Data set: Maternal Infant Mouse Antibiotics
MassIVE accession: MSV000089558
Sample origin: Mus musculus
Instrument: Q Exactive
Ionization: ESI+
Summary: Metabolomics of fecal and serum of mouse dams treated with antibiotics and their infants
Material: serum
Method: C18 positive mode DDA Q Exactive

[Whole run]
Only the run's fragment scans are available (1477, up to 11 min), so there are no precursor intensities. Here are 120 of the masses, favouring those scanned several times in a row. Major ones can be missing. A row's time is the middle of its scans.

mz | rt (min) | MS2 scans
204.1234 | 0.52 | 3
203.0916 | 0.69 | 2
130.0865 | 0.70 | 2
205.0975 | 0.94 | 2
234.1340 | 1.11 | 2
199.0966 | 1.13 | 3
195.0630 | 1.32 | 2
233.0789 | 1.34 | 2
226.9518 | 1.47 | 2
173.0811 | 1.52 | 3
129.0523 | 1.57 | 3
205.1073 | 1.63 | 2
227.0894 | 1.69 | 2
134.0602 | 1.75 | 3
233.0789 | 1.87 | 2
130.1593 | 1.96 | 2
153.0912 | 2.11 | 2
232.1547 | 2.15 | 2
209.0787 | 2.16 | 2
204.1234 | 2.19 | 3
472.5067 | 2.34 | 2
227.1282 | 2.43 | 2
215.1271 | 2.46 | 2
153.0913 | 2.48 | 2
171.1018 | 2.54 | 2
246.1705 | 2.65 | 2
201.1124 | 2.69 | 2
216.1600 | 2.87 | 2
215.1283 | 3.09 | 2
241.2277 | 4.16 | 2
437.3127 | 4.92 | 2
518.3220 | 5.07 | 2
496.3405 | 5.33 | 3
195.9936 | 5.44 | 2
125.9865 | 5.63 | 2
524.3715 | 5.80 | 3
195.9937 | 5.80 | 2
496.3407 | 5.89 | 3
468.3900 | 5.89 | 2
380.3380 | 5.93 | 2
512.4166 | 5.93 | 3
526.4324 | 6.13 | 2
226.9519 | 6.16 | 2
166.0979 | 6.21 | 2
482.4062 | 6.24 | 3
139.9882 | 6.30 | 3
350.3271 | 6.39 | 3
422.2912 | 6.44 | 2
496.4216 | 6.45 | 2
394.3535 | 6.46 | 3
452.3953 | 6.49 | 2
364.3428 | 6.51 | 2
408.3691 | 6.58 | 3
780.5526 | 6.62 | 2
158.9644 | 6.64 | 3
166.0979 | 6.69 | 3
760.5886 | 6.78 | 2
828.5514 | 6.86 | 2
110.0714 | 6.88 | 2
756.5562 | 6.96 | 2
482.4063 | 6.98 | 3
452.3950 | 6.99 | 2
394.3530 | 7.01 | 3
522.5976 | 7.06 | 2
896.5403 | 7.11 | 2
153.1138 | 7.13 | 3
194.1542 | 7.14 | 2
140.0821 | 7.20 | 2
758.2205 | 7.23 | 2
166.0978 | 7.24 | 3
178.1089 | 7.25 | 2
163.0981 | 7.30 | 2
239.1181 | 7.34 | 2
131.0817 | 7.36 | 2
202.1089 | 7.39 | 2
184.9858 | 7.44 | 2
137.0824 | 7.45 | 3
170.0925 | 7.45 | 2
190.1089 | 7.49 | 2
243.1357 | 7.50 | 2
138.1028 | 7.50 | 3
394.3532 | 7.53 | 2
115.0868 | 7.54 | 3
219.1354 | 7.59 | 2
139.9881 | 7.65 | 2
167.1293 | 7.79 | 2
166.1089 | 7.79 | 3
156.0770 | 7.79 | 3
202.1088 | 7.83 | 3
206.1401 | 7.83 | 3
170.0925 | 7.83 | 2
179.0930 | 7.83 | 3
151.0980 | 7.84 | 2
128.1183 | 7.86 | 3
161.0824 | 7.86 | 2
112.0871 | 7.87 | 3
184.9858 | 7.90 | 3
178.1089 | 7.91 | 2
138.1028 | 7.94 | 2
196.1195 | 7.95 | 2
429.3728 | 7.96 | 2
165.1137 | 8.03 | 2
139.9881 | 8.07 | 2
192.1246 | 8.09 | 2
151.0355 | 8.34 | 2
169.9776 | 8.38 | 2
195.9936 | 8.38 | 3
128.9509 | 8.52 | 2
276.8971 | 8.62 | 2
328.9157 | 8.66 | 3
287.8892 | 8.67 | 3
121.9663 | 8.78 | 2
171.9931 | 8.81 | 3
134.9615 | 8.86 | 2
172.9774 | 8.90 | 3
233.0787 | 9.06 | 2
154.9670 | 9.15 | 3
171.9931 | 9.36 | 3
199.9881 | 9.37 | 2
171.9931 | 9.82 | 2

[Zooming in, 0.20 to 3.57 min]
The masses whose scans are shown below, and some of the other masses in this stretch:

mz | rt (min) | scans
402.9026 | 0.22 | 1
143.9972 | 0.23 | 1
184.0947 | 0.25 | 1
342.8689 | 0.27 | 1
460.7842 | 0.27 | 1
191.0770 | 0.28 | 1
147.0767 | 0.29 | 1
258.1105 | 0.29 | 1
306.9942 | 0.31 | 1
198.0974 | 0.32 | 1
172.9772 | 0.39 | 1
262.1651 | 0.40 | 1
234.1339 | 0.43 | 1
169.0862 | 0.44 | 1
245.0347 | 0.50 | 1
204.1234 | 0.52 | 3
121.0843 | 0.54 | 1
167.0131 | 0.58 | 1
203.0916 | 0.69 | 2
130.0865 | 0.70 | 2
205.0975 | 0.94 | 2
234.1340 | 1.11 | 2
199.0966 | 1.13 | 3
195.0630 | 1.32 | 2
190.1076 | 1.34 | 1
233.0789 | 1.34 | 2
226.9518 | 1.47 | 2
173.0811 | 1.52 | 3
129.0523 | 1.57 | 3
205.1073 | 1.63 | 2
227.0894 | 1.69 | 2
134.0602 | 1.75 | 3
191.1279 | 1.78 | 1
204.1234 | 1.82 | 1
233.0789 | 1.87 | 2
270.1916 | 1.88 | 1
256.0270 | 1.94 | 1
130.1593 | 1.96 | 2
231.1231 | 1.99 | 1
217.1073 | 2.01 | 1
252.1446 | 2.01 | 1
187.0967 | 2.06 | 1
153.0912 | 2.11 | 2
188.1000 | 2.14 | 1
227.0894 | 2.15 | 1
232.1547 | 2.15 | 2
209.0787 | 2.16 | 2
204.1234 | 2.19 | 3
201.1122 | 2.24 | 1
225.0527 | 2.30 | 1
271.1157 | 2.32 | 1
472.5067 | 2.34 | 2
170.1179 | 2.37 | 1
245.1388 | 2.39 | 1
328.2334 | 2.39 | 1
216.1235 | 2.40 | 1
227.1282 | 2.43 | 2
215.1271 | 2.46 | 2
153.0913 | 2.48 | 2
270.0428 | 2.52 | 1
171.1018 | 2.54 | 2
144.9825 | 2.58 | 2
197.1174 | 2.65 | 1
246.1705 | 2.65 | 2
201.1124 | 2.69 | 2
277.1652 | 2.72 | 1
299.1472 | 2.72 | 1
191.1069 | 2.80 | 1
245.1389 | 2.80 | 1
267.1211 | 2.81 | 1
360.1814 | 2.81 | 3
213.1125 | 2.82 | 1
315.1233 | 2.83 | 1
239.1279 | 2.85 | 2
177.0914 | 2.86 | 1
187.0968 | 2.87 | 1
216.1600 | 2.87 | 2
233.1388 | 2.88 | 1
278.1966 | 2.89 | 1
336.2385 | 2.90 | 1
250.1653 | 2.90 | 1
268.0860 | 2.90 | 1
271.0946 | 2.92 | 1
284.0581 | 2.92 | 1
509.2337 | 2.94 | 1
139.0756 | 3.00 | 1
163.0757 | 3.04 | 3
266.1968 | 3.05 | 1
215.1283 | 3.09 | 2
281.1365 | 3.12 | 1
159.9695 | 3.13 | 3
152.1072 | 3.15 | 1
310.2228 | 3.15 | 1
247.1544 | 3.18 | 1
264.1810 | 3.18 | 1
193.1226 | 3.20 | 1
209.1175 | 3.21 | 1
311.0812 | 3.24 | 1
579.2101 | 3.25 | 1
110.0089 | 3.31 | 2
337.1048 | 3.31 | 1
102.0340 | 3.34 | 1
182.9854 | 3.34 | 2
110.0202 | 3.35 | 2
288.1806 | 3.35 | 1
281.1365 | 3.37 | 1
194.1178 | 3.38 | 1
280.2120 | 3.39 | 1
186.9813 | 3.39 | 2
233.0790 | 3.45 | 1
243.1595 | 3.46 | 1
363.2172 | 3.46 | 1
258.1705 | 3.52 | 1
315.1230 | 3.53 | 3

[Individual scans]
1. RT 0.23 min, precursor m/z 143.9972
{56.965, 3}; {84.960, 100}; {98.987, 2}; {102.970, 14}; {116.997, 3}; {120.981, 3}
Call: Reads as inorganic or metal-containing ion. (p = 0.80)

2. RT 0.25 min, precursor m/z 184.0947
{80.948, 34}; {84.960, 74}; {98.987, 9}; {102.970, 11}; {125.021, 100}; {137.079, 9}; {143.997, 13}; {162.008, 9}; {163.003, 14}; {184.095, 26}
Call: [M+Na]+ of C7H15NO3; best candidate, uncertain: Carnitine, C[N+](C)(C)CC(O)CC(=O)O. Much of the strong signal is not assigned to this ion.

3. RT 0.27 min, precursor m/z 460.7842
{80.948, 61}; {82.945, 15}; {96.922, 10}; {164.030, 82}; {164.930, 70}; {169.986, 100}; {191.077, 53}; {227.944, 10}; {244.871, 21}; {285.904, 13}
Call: Reads as inorganic or metal-containing ion. (p = 0.80)

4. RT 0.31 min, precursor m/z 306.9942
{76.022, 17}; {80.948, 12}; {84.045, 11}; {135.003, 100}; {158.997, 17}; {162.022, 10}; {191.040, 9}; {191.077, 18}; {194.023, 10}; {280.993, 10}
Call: Low-mass fragments fit 84.045 C4H6NO+.

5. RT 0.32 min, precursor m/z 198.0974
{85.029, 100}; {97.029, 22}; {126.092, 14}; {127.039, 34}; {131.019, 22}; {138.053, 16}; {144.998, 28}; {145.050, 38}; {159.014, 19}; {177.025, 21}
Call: The ion is C6H16NO6+. (p = 0.91).
Peak assignments:
- 85.029 C4H5O2+
- 97.029 C5H5O2+
- 127.039 C6H7O3+
- 145.050 C6H9O4+ (2 H2O + NH3 lost)

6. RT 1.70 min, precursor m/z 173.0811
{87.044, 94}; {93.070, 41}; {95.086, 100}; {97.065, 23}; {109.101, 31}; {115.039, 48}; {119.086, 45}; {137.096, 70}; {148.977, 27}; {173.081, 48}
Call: The ion at 87.044 would be the monomer if this is a proton-bound dimer. Low-mass fragments fit 119.086 C9H11+, 115.039 C5H7O3+, 97.065 C6H9O+, 95.086 C7H11+, 93.070 C7H9+, 87.044 C4H7O2+.

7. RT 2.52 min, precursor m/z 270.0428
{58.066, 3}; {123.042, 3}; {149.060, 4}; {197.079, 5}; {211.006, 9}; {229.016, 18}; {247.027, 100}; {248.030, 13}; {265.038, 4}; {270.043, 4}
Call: Reads as metal adduct ion. (p = 0.51)

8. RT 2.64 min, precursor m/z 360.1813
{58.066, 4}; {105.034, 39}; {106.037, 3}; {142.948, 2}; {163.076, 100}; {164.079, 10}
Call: [M+NH4]+ of C20H22O5; best candidate, uncertain: Di(propylene glycol) dibenzoate, CC(COCC(C)OC(=O)c1ccccc1)OC(=O)c1ccccc1. (p = 0.63). Likely class: Benzene and substituted derivatives.
Chance of each structure for C20H22O5 [M+NH4]+:
- 0.63 Di(propylene glycol) dibenzoate, CC(COCC(C)OC(=O)c1ccccc1)OC(=O)c1ccccc1
- 0.14 2-(2-benzoyloxypropoxy)propyl benzoate, CC(COC(=O)c1ccccc1)OCC(C)OC(=O)c1ccccc1
- 0.06 2-(1-benzoyloxypropan-2-yloxy)propyl benzoate, CC(COC(=O)c1ccccc1)OC(C)COC(=O)c1ccccc1
- 0.04 3-(3-benzoyloxypropoxy)propyl benzoate, O=C(OCCCOCCCOC(=O)c1ccccc1)c1ccccc1
- 0.13 not listed
Peak assignments:
- 105.034 C7H5O+
- 163.076 C10H11O2+ (C10H15NO3 lost)

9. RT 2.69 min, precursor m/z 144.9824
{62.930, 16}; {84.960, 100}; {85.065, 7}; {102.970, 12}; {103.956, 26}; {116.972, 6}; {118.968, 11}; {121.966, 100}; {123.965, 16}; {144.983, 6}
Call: Reads as inorganic or metal-containing ion. (p = 0.80)

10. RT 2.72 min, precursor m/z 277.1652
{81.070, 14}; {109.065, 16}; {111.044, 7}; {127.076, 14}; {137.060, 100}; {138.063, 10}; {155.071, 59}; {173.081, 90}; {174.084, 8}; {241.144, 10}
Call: Best ion formula, uncertain: C13H25O6+. (p = 0.82).
Peak assignments:
- 81.070 C6H9+ (C7H16O6 lost)
- 109.065 C7H9O+
- 111.044 C6H7O2+
- 127.076 C7H11O2+ (C6H14O4 lost)
- 137.060 C8H9O2+
- 173.081 C8H13O4+ (C5H12O2 lost)
- 241.144 C13H21O4+ (2 H2O lost)

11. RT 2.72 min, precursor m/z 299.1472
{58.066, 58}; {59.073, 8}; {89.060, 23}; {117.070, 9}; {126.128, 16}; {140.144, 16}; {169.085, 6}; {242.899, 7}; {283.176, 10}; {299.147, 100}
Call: Best ion formula, uncertain: C13H24NaO6+. This ion alone may not settle the call.

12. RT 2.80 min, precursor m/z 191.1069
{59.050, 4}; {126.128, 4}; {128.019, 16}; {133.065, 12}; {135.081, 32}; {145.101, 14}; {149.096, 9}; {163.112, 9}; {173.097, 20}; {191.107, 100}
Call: Likely formula C12H14O2 ([M+H]+, ion C12H15O2+). (p = 0.71).
Peak assignments:
- 59.050 C3H7O+ (C9H8O lost)
- 133.065 C9H9O+ (C3H6O lost)
- 135.081 C9H11O+ (C3H4O lost)
- 145.101 C11H13+ (CH2O2 lost)
- 149.096 C10H13O+ (C2H2O lost)
- 163.112 C11H15O+ (CO lost)
- 173.097 C12H13O+ (H2O lost)
- 191.107 C12H15O2+ (precursor)

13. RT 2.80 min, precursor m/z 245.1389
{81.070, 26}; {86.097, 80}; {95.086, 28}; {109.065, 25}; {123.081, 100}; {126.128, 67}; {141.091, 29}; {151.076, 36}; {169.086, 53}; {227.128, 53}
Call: Losses from the precursor: H2O to 227.128. Low-mass fragments fit 141.091 C8H13O2+, 126.128 C8H16N+, 123.081 C8H11O+, 109.065 C7H9O+, 95.086 C7H11+, 86.097 C5H12N+, 81.070 C6H9+. Possible markers: 86.097 (leucine or isoleucine immonium).

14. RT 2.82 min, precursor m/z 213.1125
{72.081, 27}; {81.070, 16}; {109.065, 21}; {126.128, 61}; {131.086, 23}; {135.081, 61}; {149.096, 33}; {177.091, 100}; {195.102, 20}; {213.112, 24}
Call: Losses from the precursor: H2O to 195.102, 2 H2O to 177.091, CH2O2 + H2O to 149.096, C5H8O4 to 81.070. Low-mass fragments fit 149.096 C10H13O+, 135.081 C9H11O+, 109.065 C7H9O+, 81.070 C6H9+, 72.081 C4H10N+.

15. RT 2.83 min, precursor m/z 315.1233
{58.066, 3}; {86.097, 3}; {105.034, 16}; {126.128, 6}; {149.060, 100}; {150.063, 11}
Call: Likely Diethylene glycol dibenzoate, O=C(OCCOCCOC(=O)c1ccccc1)c1ccccc1 (C18H18O5, [M+H]+). (p = 0.84).
Chance of each structure for C18H18O5 [M+H]+:
- 0.84 Diethylene glycol dibenzoate, O=C(OCCOCCOC(=O)c1ccccc1)c1ccccc1
- 0.16 not listed
Peak assignments:
- 105.034 C7H5O+ benzoyl
- 149.060 C9H9O2+ (C9H10O3 lost)

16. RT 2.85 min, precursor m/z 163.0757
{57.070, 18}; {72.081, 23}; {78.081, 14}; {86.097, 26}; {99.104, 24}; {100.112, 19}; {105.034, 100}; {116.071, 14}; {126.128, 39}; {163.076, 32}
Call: Low-mass fragments fit 100.112 C6H14N+, 86.097 C5H12N+, 72.081 C4H10N+, 57.070 C4H9+. Possible markers: 86.097 (leucine or isoleucine immonium).

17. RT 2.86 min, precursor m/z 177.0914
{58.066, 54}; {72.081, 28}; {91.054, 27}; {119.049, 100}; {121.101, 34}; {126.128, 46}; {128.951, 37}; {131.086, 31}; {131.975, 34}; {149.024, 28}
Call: The ion is C11H13O2+. A better scan would help confirm this.

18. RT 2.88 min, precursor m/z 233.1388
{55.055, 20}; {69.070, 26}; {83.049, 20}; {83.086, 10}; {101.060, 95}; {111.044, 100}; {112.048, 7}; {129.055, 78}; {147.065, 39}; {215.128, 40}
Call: [M+H]+ of C11H20O5; best candidate, uncertain: neopentyl glycol adipate, CC(C)(CO)COC(=O)CCCCC(=O)O. (p = 0.51). Likely class: Hydroxy acids and derivatives.
Chance of each structure for C11H20O5 [M+H]+:
- 0.51 neopentyl glycol adipate, CC(C)(CO)COC(=O)CCCCC(=O)O
- 0.04 6-(3-hydroxypentoxy)-6-oxohexanoic acid, CCC(O)CCOC(=O)CCCCC(=O)O
- 0.45 not listed
Peak assignments:
- 55.055 C4H7+ (C7H14O5 lost)
- 69.070 C5H9+ (C6H12O5 lost)
- 83.049 C5H7O+ (C6H14O4 lost)
- 83.086 C6H11+ (C5H10O5 lost)
- 101.060 C5H9O2+ (C6H12O3 lost)
- 111.044 C6H7O2+
- 129.055 C6H9O3+ (C5H12O2 lost)
- 147.065 C6H11O4+ (C5H10O lost)
- 215.128 C11H19O4+ (H2O lost)

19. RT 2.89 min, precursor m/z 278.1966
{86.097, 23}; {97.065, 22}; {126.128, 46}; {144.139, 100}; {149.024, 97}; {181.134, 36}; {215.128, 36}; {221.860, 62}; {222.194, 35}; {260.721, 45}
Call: Best ion formula, uncertain: C13H28NO5+. (p = 0.59).
Peak assignments:
- 86.097 C5H12N+ (C8H16O5 lost)
- 97.065 C6H9O+
- 126.128 C8H16N+ (C5H12O5 lost)
- 144.139 C8H18NO+ (C5H10O4 lost)
- 215.128 C11H19O4+

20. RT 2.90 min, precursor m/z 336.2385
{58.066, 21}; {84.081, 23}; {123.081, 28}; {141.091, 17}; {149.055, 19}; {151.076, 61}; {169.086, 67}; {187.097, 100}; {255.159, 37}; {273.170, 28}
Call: Best ion formula, uncertain: C16H34NO6+. (p = 0.86).
Peak assignments:
- 123.081 C8H11O+
- 141.091 C8H13O2+
- 151.076 C9H11O2+
- 169.086 C9H13O3+
- 255.159 C14H23O4+
- 273.170 C14H25O5+

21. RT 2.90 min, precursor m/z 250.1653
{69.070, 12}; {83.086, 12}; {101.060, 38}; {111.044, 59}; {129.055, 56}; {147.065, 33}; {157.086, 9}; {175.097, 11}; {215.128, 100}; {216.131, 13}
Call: Comes out with scan 18, and together they fit one molecule, C11H20O5, as [M+H]+ there and [M+NH4]+ here. So this ion is probably C11H24NO5+.
Peak assignments:
- 69.070 C5H9+ (C6H15NO5 lost)
- 83.086 C6H11+ (C5H13NO5 lost)
- 101.060 C5H9O2+ (C6H15NO3 lost)
- 111.044 C6H7O2+
- 129.055 C6H9O3+
- 147.065 C6H11O4+ (C5H13NO lost)
- 157.086 C8H13O3+
- 175.097 C8H15O4+ (C3H9NO lost)
- 215.128 C11H19O4+ (H2O + NH3 lost)

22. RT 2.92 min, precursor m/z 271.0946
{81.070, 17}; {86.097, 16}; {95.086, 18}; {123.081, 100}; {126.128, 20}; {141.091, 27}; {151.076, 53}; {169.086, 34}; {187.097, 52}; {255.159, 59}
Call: Appears at about the same time as scan 18, and together they fit one molecule, C11H20O5, as [M+H]+ there and [M+K]+ here. Going by this scan only: Low-mass fragments fit 141.091 C8H13O2+, 126.128 C8H16N+, 123.081 C8H11O+, 95.086 C7H11+, 86.097 C5H12N+, 81.070 C6H9+. Possible markers: 86.097 (leucine or isoleucine immonium).

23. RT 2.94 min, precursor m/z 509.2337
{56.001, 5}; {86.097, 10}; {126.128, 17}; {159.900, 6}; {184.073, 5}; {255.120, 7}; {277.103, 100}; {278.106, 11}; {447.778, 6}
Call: Low-mass fragments fit 126.128 C8H16N+, 86.097 C5H12N+.

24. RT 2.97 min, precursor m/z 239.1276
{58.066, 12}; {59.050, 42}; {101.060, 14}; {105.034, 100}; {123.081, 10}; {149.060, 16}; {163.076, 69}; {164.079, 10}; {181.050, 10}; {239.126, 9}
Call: Best ion formula, uncertain: C13H19O4+. (p = 0.71).
Peak assignments:
- 59.050 C3H7O+ (C10H12O3 lost)
- 101.060 C5H9O2+ (C8H10O2 lost)
- 105.034 C7H5O+ (C6H14O3 lost)
- 123.081 C8H11O+ (C5H8O3 lost)
- 149.060 C9H9O2+ (C4H10O2 lost)
- 163.076 C10H11O2+ (C3H8O2 lost)
- 181.050 C9H9O4+ (C4H10 lost)
- 239.126 C13H19O4+ (precursor)

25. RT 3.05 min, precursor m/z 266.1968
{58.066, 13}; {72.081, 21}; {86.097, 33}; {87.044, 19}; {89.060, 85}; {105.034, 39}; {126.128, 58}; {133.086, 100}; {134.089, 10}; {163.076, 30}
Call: The ion is C12H28NO5+. (p = 0.98).
Peak assignments:
- 87.044 C4H7O2+
- 89.060 C4H9O2+ (C8H19NO3 lost)
- 105.034 C7H5O+
- 133.086 C6H13O3+ (C6H15NO2 lost)

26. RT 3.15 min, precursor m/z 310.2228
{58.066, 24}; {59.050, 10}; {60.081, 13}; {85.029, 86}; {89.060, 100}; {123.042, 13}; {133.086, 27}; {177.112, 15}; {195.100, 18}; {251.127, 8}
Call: The ion is C14H32NO6+. (p = 0.99). Likely class: Organooxygen compounds.
Peak assignments:
- 59.050 C3H7O+
- 85.029 C4H5O2+
- 89.060 C4H9O2+
- 133.086 C6H13O3+ (C8H19NO3 lost)
- 177.112 C8H17O4+ (C6H15NO2 lost)

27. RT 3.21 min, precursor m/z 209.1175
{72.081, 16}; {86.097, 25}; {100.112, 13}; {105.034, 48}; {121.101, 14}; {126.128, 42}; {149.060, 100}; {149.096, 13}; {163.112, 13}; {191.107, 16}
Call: Losses from the precursor: H2O to 191.107, CH2O2 to 163.112, C2H4O2 to 149.096. Low-mass fragments fit 163.112 C11H15O+, 149.096 C10H13O+, 121.101 C9H13+, 100.112 C6H14N+, 86.097 C5H12N+, 72.081 C4H10N+. Possible markers: 86.097 (leucine or isoleucine immonium).

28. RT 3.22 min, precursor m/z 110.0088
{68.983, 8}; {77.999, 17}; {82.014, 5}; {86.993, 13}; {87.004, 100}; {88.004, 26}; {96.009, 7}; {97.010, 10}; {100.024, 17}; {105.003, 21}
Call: Reads as magnesium adduct ion (MgC3H4NO2+). (p = 0.94)

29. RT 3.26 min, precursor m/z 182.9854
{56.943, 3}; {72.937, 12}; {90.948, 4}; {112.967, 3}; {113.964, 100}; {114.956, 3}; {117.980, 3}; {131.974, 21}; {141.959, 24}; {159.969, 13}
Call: Reads as inorganic or metal-containing ion. (p = 0.80)

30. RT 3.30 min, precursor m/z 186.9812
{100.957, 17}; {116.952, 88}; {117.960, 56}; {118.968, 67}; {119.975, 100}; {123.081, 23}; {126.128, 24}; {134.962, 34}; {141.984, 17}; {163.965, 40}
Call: Reads as inorganic or metal-containing ion. (p = 0.80)

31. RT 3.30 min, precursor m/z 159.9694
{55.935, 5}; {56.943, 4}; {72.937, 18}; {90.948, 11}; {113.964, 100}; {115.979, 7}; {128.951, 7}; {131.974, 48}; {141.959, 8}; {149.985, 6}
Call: Reads as inorganic or metal-containing ion. (p = 0.80)

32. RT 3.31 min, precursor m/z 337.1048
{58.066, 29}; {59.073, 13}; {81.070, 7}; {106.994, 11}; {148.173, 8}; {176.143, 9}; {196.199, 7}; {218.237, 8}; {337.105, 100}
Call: Best ion formula, uncertain: C18H18NaO5+. A better scan would help confirm this.

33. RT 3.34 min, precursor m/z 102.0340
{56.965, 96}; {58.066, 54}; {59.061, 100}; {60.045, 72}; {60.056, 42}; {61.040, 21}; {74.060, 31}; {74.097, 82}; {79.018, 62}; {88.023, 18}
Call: Unassigned.

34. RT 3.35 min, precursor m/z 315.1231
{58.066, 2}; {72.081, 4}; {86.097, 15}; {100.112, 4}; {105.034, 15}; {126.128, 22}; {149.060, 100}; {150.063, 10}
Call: Low-mass fragments fit 126.128 C8H16N+, 86.097 C5H12N+.

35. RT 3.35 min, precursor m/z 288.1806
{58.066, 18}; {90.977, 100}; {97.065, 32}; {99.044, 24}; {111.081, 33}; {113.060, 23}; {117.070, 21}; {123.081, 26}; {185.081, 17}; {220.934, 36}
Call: Likely formula C14H22O5 ([M+NH4]+, ion C14H26NO5+). A better scan would help confirm this. (p = 0.87).
Peak assignments:
- 97.065 C6H9O+ (C8H17NO4 lost)
- 99.044 C5H7O2+ (C9H19NO3 lost)
- 111.081 C7H11O+ (C7H15NO4 lost)
- 113.060 C6H9O2+ (C8H17NO3 lost)
- 117.070 C9H9+
- 123.081 C8H11O+ (C6H15NO4 lost)
- 185.081 C9H13O4+ (C5H13NO lost)

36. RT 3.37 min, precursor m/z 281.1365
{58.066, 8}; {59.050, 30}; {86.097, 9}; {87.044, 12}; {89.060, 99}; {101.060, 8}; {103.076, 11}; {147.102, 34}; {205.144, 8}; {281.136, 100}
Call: Low-mass fragments fit 147.102 C7H15O3+, 103.076 C5H11O2+, 101.060 C5H9O2+, 89.060 C4H9O2+, 87.044 C4H7O2+, 86.097 C5H12N+, 59.050 C3H7O+, 58.066 C3H8N+. Possible markers: 89.060 (polyethylene glycol unit). Candidate ion formulas, none certain: C13H22NaO5+ 0.09.

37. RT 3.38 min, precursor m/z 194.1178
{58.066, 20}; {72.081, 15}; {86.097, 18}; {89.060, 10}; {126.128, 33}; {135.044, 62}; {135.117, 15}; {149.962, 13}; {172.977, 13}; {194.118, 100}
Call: Likely formula C11H15NO2 ([M+H]+, ion C11H16NO2+). (p = 0.85).
Chance of each structure for C11H15NO2 [M+H]+:
- 0.15 1,3-Benzodioxolylbutanamine, CCC(N)Cc1ccc2c(c1)OCO2
- 0.05 CNC(C)Cc1cccc(C(=O)O)c1 (in silico)
- 0.03 CCC(N)Cc1ccc2cc1OCO2
- 0.77 not listed
Peak assignments:
- 58.066 C3H8N+ (C8H8O2 lost)
- 72.081 C4H10N+ (C7H6O2 lost)
- 86.097 C5H12N+ (C6H4O2 lost)
- 135.044 C8H7O2+ (C3H9N lost)
- 135.117 C10H15+ (CHNO2 lost)
- 194.118 C11H16NO2+ (precursor)

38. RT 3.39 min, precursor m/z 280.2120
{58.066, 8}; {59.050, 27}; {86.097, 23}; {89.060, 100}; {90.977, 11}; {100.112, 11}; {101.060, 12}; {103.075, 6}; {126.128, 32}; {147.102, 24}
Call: Best ion formula, uncertain: C13H30NO5+. (p = 0.51).
Peak assignments:
- 59.050 C3H7O+
- 89.060 C4H9O2+ (C9H21NO3 lost)
- 101.060 C5H9O2+
- 103.075 C5H11O2+ (C8H19NO3 lost)
- 147.102 C7H15O3+ (C6H15NO2 lost)

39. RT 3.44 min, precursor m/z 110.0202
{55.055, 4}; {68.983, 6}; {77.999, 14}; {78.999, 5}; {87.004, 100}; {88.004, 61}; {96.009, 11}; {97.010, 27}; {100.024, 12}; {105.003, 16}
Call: Reads as inorganic or metal-containing ion. (p = 0.91)

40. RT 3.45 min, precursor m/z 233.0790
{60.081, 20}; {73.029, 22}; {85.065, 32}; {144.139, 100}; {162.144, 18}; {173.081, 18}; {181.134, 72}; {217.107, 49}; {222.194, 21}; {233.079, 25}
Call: The ion is C11H14NaO4+. This ion alone may not settle the call. Much of the strong signal is not assigned to this ion.

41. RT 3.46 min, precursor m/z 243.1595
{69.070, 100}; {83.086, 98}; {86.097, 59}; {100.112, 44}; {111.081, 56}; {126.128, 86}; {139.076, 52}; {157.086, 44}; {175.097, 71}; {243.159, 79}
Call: Losses from the precursor: C5H8 to 175.097. Low-mass fragments fit 157.086 C8H13O3+, 126.128 C8H16N+, 111.081 C7H11O+, 100.112 C6H14N+, 86.097 C5H12N+, 83.086 C6H11+, 69.070 C5H9+. Possible markers: 86.097 (leucine or isoleucine immonium).

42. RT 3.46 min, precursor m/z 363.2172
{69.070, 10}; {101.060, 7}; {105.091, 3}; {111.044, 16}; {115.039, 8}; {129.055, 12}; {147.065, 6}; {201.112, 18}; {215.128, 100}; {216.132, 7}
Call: Likely formula C21H30O5 ([M+H]+, ion C21H31O5+). (p = 0.76).
Peak assignments:
- 69.070 C5H9+
- 101.060 C5H9O2+
- 111.044 C6H7O2+
- 115.039 C5H7O3+
- 129.055 C6H9O3+
- 147.065 C6H11O4+
- 201.112 C10H17O4+ (C11H14O lost)
- 215.128 C11H19O4+ (C10H12O lost)

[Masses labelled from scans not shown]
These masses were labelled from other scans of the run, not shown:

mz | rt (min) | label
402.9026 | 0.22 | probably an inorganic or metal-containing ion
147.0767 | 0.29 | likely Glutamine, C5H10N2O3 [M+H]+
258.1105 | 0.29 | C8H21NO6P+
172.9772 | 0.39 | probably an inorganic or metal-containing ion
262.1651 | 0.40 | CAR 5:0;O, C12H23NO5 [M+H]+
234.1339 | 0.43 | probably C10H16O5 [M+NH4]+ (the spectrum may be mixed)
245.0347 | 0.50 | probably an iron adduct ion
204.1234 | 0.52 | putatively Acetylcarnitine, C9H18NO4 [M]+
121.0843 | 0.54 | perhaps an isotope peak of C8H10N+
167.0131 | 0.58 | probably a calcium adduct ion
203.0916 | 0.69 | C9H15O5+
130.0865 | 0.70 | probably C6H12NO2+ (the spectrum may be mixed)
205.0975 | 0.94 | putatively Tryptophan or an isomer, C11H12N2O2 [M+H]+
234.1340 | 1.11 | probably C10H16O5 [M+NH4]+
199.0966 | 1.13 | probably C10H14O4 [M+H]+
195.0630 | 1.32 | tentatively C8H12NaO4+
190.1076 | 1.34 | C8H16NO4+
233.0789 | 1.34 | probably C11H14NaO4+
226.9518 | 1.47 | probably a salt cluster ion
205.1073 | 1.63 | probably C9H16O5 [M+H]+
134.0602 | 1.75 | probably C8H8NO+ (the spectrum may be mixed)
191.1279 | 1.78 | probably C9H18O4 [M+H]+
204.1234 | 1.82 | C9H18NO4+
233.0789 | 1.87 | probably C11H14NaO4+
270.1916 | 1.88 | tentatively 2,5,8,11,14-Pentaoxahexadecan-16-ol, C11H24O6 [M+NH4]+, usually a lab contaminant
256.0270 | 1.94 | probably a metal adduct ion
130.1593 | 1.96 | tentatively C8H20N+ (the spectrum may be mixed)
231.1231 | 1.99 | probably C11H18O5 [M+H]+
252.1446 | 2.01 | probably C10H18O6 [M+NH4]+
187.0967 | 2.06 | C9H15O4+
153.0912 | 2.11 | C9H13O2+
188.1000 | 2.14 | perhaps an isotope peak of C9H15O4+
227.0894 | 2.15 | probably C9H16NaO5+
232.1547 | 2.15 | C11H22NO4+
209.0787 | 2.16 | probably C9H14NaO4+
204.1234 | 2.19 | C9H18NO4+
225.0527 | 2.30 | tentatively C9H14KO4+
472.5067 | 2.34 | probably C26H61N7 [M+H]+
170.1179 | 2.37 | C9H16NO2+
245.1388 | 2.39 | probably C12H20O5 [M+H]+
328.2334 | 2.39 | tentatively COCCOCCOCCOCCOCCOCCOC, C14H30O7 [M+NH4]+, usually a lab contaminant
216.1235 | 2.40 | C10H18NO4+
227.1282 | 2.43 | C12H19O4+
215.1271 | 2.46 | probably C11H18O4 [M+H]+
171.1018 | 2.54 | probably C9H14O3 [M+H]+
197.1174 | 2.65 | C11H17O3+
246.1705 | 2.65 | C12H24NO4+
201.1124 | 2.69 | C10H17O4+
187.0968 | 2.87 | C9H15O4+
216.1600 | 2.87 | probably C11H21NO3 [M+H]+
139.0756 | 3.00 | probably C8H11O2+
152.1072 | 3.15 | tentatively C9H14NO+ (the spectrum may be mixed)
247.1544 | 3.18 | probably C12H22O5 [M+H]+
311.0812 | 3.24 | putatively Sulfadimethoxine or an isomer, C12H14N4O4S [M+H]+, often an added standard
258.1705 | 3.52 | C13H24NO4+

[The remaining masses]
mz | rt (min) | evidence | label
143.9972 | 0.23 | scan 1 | probably an inorganic or metal-containing ion
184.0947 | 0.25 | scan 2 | tentatively Carnitine, C7H15NO3 [M+Na]+ (the spectrum may be mixed)
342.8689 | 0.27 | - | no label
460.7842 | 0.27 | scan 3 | probably an inorganic or metal-containing ion
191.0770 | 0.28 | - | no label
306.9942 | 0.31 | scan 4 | no label
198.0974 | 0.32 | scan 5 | C6H16NO6+
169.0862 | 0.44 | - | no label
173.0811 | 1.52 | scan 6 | no label
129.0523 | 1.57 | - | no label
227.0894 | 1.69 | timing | probably [M+Na]+ of the molecule that gives 205.1073 (C9H16O5)
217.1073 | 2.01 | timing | probably [M+H-H2O]+ of the molecule that gives 252.1446 (C10H18O6)
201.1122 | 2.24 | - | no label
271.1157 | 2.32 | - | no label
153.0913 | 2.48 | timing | probably [M+H-H2O]+ of the molecule that gives 171.1018 (C9H14O3)
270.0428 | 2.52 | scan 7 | probably a metal adduct ion
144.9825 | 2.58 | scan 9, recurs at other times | probably an inorganic or metal-containing ion (perhaps background, or a peak's tail)
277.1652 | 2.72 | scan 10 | tentatively C13H25O6+
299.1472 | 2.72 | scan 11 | tentatively C13H24NaO6+
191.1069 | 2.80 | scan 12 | probably C12H14O2 [M+H]+
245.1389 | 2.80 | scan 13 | no label
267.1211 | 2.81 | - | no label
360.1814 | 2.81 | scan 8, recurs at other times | tentatively Di(propylene glycol) dibenzoate, C20H22O5 [M+NH4]+, usually a lab contaminant (perhaps background, or a peak's tail)
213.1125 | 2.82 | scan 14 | no label
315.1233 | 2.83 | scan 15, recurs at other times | likely Diethylene glycol dibenzoate, C18H18O5 [M+H]+, usually a lab contaminant (perhaps background, or a peak's tail)
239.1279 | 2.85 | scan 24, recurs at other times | tentatively C13H19O4+ (perhaps background, or a peak's tail)
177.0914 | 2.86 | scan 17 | probably C11H13O2+
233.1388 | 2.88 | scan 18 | tentatively neopentyl glycol adipate, C11H20O5 [M+H]+, usually a lab contaminant
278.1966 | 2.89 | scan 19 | tentatively C13H28NO5+
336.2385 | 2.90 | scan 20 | tentatively C16H34NO6+
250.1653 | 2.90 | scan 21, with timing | probably [M+NH4]+ of the molecule that gives 233.1388 (tentatively neopentyl glycol adipate), usually a lab contaminant
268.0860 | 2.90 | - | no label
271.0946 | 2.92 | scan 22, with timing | probably [M+K]+ of the molecule that gives 233.1388 (tentatively neopentyl glycol adipate), usually a lab contaminant
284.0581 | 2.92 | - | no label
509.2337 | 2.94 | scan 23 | no label
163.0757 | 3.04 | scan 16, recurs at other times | no label (perhaps background, or a peak's tail)
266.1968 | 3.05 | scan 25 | C12H28NO5+
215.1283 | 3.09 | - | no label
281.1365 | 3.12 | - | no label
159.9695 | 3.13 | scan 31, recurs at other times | probably an inorganic or metal-containing ion (perhaps background, or a peak's tail)
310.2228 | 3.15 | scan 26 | C14H32NO6+
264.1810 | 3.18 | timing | probably [M+NH4]+ of the molecule that gives 247.1544 (C12H22O5)
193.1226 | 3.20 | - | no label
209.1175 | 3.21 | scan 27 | no label
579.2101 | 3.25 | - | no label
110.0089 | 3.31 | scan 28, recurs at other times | probably a magnesium adduct ion (perhaps background, or a peak's tail)
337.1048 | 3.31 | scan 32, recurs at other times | tentatively C18H18NaO5+ (perhaps background, or a peak's tail)
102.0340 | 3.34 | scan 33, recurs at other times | no label (perhaps background, or a peak's tail)
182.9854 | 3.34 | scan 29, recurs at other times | probably an inorganic or metal-containing ion (perhaps background, or a peak's tail)
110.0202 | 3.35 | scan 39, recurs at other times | probably an inorganic or metal-containing ion (perhaps background, or a peak's tail)
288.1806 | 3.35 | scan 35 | probably C14H22O5 [M+NH4]+
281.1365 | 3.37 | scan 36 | no label
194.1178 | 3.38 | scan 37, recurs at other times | probably C11H15NO2 [M+H]+ (perhaps background, or a peak's tail)
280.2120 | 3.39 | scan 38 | tentatively C13H30NO5+
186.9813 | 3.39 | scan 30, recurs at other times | probably an inorganic or metal-containing ion (perhaps background, or a peak's tail)
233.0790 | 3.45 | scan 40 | probably C11H14NaO4+ (the spectrum may be mixed)
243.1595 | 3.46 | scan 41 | no label
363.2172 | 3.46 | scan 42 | probably C21H30O5 [M+H]+
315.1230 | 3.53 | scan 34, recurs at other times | no label (perhaps background, or a peak's tail)

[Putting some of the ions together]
- At 1.63 min, 2 masses probably come from one molecule, C9H16O5: 205.1073 [M+H]+ and 227.0894 [M+Na]+.
- At 2.01 min, 2 masses probably come from one molecule, C10H18O6: 252.1446 [M+NH4]+ and 217.1073 [M+H-H2O]+.
- At 2.54 min, 2 masses probably come from one molecule, C9H14O3: 171.1018 [M+H]+ and 153.0913 [M+H-H2O]+.
- At 2.88 min, 3 masses probably come from one molecule, tentatively neopentyl glycol adipate (C11H20O5), usually a lab contaminant: 233.1388 [M+H]+, 250.1653 [M+NH4]+ and 271.0946 [M+K]+.
- At 3.18 min, 2 masses probably come from one molecule, C12H22O5: 247.1544 [M+H]+ and 264.1810 [M+NH4]+.